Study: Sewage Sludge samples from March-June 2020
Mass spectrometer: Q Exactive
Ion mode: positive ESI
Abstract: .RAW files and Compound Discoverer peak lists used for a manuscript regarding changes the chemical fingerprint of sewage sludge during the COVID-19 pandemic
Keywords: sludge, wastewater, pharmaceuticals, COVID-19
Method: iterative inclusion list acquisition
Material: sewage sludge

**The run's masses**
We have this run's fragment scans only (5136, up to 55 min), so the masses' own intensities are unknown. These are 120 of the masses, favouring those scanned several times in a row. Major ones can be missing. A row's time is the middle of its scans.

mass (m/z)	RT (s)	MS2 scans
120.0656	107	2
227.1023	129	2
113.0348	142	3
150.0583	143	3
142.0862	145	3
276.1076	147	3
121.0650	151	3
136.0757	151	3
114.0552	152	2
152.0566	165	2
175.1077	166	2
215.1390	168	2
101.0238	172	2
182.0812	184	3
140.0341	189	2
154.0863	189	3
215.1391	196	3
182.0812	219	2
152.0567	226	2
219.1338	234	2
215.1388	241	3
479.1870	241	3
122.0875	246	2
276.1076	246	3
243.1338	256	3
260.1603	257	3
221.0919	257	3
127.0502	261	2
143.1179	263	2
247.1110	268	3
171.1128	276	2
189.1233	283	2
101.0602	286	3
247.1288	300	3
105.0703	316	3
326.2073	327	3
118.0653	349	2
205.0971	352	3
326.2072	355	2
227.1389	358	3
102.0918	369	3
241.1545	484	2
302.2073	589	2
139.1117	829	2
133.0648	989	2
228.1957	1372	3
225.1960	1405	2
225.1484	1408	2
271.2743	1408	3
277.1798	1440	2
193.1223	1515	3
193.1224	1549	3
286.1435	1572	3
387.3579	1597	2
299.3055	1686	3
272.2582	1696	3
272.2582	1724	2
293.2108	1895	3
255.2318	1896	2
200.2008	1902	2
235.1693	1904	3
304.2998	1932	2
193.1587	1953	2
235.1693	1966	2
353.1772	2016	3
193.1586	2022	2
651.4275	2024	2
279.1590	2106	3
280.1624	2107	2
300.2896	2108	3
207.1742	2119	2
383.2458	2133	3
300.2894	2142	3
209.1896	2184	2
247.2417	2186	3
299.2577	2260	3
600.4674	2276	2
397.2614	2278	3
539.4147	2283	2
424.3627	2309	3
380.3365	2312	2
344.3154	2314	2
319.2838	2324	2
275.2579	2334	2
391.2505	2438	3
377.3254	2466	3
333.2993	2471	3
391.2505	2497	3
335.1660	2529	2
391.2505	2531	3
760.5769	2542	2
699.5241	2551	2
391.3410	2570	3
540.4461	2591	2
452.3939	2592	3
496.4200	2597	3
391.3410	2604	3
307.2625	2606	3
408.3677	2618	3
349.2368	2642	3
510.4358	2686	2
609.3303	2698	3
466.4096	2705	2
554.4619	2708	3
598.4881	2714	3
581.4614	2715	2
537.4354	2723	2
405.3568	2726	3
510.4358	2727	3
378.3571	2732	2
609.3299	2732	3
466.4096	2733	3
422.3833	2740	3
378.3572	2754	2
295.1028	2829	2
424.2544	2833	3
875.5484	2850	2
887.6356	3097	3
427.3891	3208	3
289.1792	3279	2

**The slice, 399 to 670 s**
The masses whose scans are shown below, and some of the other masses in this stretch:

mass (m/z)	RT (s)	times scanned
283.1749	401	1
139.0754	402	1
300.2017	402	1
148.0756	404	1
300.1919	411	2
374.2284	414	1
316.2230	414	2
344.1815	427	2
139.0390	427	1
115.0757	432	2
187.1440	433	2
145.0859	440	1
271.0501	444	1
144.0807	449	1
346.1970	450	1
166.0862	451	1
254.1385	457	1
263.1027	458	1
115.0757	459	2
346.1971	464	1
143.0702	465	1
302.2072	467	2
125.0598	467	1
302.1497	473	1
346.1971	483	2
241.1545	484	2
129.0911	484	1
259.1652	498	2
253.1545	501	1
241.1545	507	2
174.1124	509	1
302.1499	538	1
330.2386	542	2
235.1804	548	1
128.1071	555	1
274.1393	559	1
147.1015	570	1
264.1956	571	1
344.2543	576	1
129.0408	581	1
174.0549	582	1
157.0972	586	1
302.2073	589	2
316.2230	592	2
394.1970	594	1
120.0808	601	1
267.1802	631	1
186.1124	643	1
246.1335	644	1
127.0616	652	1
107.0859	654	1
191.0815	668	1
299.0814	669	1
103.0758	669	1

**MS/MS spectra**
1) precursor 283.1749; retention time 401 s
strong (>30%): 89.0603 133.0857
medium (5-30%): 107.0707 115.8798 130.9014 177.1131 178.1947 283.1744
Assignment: [M+H]+ of C12H26O7, probably Hexaethylene glycol, OCCOCCOCCOCCOCCOCCO.
Peaks:
89.0603 C4H9O2+ from *CCOCCO
107.0707 C4H11O3+ from *OCCOCCO
133.0857 C6H13O3+ from *CCOCCOCCO
177.1131 C8H17O4+ from *CCOCCOCCOCCO
283.1744 C12H27O7+ (precursor)
Chance of each structure for C12H26O7 [M+H]+:
Hexaethylene glycol, OCCOCCOCCOCCOCCOCCO 0.82
none of these 0.18

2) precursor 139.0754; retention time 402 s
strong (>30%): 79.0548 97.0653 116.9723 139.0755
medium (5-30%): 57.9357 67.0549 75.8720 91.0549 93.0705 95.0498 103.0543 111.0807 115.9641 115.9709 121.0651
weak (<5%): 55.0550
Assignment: Ion formula C8H11O2+; adduct and structure open.
Peaks:
55.0550 C4H7+ (loss of C4H4O2)
67.0549 C5H7+ (loss of C3H4O2)
79.0548 C6H7+ (loss of C2H4O2)
91.0549 C7H7+ (loss of CH4O2)
93.0705 C7H9+ (loss of CH2O2)
95.0498 C6H7O+ (loss of C2H4O)
97.0653 C6H9O+ (loss of C2H2O)
103.0543 C8H7+ (loss of 2 H2O)
111.0807 C7H11O+ (loss of CO)
121.0651 C8H9O+ (loss of H2O)
139.0755 C8H11O2+ (precursor)

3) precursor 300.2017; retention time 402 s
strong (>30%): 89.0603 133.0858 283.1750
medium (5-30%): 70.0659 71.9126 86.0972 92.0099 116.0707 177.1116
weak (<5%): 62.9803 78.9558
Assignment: Comes out with scan 1, and the two masses fit one molecule, C12H26O7, as [M+H]+ there and [M+NH4]+ here. So this ion is probably C12H30NO7+.
Peaks:
89.0603 C4H9O2+
133.0858 C6H13O3+

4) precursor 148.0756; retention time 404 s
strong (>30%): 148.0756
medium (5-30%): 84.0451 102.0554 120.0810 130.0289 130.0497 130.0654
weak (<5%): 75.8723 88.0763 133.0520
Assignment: Ion C9H10NO+, likely [M+H]+ of C9H9NO; structure open.
Peaks:
84.0451 C4H6NO+ (loss of C5H4)
120.0810 C8H10N+ (loss of CO)
130.0654 C9H8N+ (loss of H2O)
133.0520 C8H7NO+•
148.0756 C9H10NO+ (precursor)
Chance of each structure for C9H9NO [M+H]+:
3-methyl-2-oxindole, CC1C(O)=Nc2ccccc21 0.09
Indole-3-carbinol, OCc1c[nH]c2ccccc12 0.05
none of these 0.86

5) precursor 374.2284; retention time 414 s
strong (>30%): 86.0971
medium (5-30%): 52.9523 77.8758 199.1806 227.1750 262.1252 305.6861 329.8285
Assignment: [M+H]+ of C17H31N3O6; a weak lead is Ile-Ile-Glu, CCC(C)C(N)C(=O)NC(C(=O)NC(CCC(=O)O)C(=O)O)C(C)CC or something close to it. A better scan would help confirm this.
Peaks:
86.0971 C5H12N+
199.1806 C11H23N2O+
Chance of each structure for C17H31N3O6 [M+H]+:
Ile-Ile-Glu, CCC(C)C(N)C(=O)NC(C(=O)NC(CCC(=O)O)C(=O)O)C(C)CC 0.15
Leu-Leu-Glu, CC(C)CC(N)C(=O)NC(CC(C)C)C(=O)NC(CCC(=O)O)C(=O)O 0.09
Ile-Leu-Glu, CCC(C)C(N)C(=O)NC(CC(C)C)C(=O)NC(CCC(=O)O)C(=O)O 0.06
Leu-Ile-Glu, CCC(C)C(NC(=O)C(N)CC(C)C)C(=O)NC(CCC(=O)O)C(=O)O 0.04
none of these 0.66

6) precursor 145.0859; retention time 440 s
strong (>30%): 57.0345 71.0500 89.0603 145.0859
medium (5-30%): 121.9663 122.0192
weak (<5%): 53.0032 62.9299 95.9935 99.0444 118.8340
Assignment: Ion formula C7H13O3+; adduct and structure open.
Peaks:
57.0345 C3H5O+ (loss of C4H8O2)
71.0500 C4H7O+ (loss of C3H6O2)
89.0603 C4H9O2+ (loss of C3H4O)
145.0859 C7H13O3+ (precursor)

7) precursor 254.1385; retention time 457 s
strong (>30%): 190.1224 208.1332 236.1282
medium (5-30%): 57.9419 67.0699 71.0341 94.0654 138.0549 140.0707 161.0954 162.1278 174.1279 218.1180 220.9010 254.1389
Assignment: Ion C13H20NO4+, likely [M+H]+ of C13H19NO4; structure open.
Peaks:
94.0654 C6H8N+
138.0549 C7H8NO2+
140.0707 C7H10NO2+
162.1278 C11H16N+ (loss of C2H4O4)
174.1279 C12H16N+ (loss of CH4O4)
190.1224 C12H16NO+ (loss of CH2O2 + H2O)
208.1332 C12H18NO2+ (loss of CH2O2)
218.1180 C13H16NO2+ (loss of 2 H2O)
236.1282 C13H18NO3+ (loss of H2O)
254.1389 C13H20NO4+ (precursor)

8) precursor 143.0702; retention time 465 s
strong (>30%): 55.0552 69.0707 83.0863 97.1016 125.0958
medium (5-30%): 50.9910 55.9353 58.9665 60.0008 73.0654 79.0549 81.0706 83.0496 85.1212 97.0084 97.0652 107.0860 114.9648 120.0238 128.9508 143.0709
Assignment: Ion C7H11O3+, likely [M+H]+ of C7H10O3; structure open.
Peaks:
55.0552 C4H7+ (loss of C3H4O3)
69.0707 C5H9+ (loss of C2H2O3)
73.0654 C4H9O+ (loss of C3H2O2)
79.0549 C6H7+ (loss of CH2O2 + H2O)
81.0706 C6H9+ (loss of CH2O3)
83.0496 C5H7O+ (loss of C2H4O2)
97.0652 C6H9O+ (loss of CH2O2)
143.0709 C7H11O3+ (precursor)

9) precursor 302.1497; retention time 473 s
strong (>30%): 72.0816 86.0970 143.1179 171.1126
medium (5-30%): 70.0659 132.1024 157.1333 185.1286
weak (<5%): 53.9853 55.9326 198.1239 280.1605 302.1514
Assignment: Ion formula probably C16H20N3O3+. This spectrum alone may not be enough to confirm it.
Peaks:
70.0659 C4H8N+
72.0816 C4H10N+
86.0970 C5H12N+
132.1024 C6H14NO2+
143.1179 C7H15N2O+
171.1126 C8H15N2O2+
302.1514 C16H20N3O3+ (precursor)
Chance of each structure for C16H19N3O3 [M+H]+:
prolyltryptophan, O=C(O)C(Cc1c[nH]c2ccccc12)NC(=O)C1CCCN1 0.38
none of these 0.62

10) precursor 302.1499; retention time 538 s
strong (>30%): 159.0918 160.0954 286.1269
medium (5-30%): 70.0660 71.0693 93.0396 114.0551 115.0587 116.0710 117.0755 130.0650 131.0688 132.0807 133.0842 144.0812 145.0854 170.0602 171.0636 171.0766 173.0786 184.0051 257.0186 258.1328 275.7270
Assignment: Ion formula C16H20N3O3+; adduct and structure open.
Peaks:
70.0660 C4H8N+
114.0551 C5H8NO2+
116.0710 C5H10NO2+
130.0650 C9H8N+
132.0807 C9H10N+
144.0812 C10H10N+
159.0918 C10H11N2+
170.0602 C11H8NO+
171.0636 C6H9N3O3+•
171.0766 C7H11N2O3+

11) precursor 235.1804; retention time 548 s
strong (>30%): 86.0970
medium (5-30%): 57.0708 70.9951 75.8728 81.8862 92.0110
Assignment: Ion C14H23N2O+, likely [M+H]+ of C14H22N2O; structure open.
Peaks:
57.0708 C4H9+
86.0970 C5H12N+

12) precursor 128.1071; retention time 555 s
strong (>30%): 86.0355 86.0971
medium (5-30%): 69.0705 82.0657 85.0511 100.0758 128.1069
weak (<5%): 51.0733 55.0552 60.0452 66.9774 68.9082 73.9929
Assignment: Ion formula C7H14NO+; adduct and structure open.
Peaks:
55.0552 C4H7+ (loss of C3H7NO)
69.0705 C5H9+ (loss of C2H5NO)
82.0657 C5H8N+ (loss of C2H6O)
86.0971 C5H12N+ (loss of C2H2O)
100.0758 C5H10NO+ (loss of C2H4)
128.1069 C7H14NO+ (precursor)
Chance of each structure for C7H13NO [M+H]+:
N-[(E)-pent-1-enyl]acetamide, CCCC=CNC(C)=O 0.06
1-acetylpiperidine, CC(=O)N1CCCCC1 0.06
3-imino-5-methylhexan-2-one, CC(=O)C(=N)CC(C)C 0.04
none of these 0.84

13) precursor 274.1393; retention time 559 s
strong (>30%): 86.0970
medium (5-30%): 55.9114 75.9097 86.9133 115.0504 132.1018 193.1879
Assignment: Ion C11H20N3O5+, likely [M+H]+ of C11H19N3O5; structure open.
Peaks:
86.0970 C5H12N+
115.0504 C4H7N2O2+
132.1018 C6H14NO2+

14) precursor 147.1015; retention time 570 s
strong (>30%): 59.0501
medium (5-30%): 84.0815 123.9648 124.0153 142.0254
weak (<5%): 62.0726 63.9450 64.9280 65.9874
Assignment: Ion formula C7H15O3+; adduct and structure open. May be an in-source fragment.
Peaks:
59.0501 C3H7O+ (loss of C4H8O2)

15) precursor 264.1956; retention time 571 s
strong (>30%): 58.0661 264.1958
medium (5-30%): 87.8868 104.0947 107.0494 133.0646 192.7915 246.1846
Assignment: C16H25NO2, seen as [M+H]+; assigned to Desvenlafaxine, CN(C)CC(c1ccc(O)cc1)C1(O)CCCCC1.
Peaks:
58.0661 C3H8N+ dimethyliminium
107.0494 C7H7O+
133.0646 C9H9O+
264.1958 C16H26NO2+ (precursor)
Chance of each structure for C16H25NO2 [M+H]+:
Desvenlafaxine, CN(C)CC(c1ccc(O)cc1)C1(O)CCCCC1 0.92
none of these 0.08

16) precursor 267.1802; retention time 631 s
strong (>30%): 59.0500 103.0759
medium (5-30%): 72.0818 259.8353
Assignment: Ion C12H27O6+, likely [M+H]+ of C12H26O6; structure open. Class: Organooxygen compounds.
Peaks:
59.0500 C3H7O+
103.0759 C5H11O2+

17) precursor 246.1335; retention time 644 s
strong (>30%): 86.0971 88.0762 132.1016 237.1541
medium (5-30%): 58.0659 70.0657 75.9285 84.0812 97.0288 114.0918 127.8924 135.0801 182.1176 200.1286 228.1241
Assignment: Ion C11H20NO5+, likely [M+H]+ of C11H19NO5; structure open. Class: Carboxylic acids and derivatives.
Peaks:
58.0659 C3H8N+
70.0657 C4H8N+
84.0812 C5H10N+
86.0971 C5H12N+
88.0762 C4H10NO+
97.0288 C5H5O2+
114.0918 C6H12NO+
132.1016 C6H14NO2+
135.0801 C9H11O+
182.1176 C10H16NO2+ (loss of CH2O2 + H2O)
200.1286 C10H18NO3+ (loss of CH2O2)
228.1241 C11H18NO4+ (loss of H2O)

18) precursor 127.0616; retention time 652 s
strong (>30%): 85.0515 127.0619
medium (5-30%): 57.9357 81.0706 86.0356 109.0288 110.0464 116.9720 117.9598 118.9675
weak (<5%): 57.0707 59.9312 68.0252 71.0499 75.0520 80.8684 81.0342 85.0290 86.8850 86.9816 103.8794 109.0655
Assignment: Ion formula probably C4H7N4O+.

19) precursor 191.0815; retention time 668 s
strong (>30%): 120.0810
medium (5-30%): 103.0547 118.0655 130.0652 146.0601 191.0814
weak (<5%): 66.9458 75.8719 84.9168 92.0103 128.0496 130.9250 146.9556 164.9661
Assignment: Ion formula C10H11N2O2+; adduct and structure open.
Peaks:
103.0547 C8H7+ (loss of C2H4N2O2)
118.0655 C8H8N+ (loss of C2H3NO2)
120.0810 C8H10N+ (loss of C2HNO2)
130.0652 C9H8N+ (loss of CH3NO2)
146.0601 C9H8NO+ (loss of CH3NO)
191.0814 C10H11N2O2+ (precursor)

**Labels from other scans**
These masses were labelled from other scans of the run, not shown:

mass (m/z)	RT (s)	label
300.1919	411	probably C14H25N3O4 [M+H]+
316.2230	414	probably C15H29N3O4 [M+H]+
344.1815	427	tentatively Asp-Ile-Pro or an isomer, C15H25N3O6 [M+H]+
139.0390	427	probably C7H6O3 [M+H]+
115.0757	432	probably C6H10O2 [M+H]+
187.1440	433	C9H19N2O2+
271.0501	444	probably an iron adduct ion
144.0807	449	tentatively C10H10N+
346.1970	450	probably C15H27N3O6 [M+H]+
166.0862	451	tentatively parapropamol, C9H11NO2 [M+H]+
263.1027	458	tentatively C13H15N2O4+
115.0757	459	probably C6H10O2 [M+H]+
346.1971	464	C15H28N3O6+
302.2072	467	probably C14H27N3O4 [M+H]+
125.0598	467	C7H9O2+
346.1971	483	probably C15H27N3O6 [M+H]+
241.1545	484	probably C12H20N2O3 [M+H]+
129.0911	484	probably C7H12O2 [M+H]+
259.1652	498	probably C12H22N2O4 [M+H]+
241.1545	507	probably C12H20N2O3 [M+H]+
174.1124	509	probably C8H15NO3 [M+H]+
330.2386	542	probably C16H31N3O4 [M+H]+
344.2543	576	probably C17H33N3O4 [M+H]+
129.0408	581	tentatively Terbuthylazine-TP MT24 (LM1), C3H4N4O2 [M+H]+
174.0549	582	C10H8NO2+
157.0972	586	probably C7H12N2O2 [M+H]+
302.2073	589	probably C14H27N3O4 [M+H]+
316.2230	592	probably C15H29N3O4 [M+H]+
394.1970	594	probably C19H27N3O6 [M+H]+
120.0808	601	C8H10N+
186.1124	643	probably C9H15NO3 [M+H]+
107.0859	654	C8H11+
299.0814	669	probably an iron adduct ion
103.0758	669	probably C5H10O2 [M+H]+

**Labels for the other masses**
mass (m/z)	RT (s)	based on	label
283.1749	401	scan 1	likely Hexaethylene glycol, C12H26O7 [M+H]+, usually a lab contaminant
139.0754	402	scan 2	C8H11O2+
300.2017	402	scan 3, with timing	probably [M+NH4]+ of the molecule that gives 283.1749 (likely Hexaethylene glycol), usually a lab contaminant
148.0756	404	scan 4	probably C9H9NO [M+H]+
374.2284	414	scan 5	tentatively Ile-Ile-Glu or an isomer, C17H31N3O6 [M+H]+
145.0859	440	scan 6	C7H13O3+
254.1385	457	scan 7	probably C13H19NO4 [M+H]+
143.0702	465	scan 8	probably C7H10O3 [M+H]+
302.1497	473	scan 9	tentatively C16H20N3O3+
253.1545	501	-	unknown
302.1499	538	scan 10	C16H20N3O3+
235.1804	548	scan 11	probably C14H22N2O [M+H]+
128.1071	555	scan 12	C7H14NO+
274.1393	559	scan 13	probably C11H19N3O5 [M+H]+
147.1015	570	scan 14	C7H15O3+
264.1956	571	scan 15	Desvenlafaxine, C16H25NO2 [M+H]+
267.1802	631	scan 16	probably C12H26O6 [M+H]+
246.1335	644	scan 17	probably C11H19NO5 [M+H]+
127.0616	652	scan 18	tentatively C4H7N4O+
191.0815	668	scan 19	C10H11N2O2+

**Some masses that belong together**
- At 401 s, 2 masses probably come from one molecule, likely Hexaethylene glycol (C12H26O7), usually a lab contaminant: 283.1749 [M+H]+ and 300.2017 [M+NH4]+.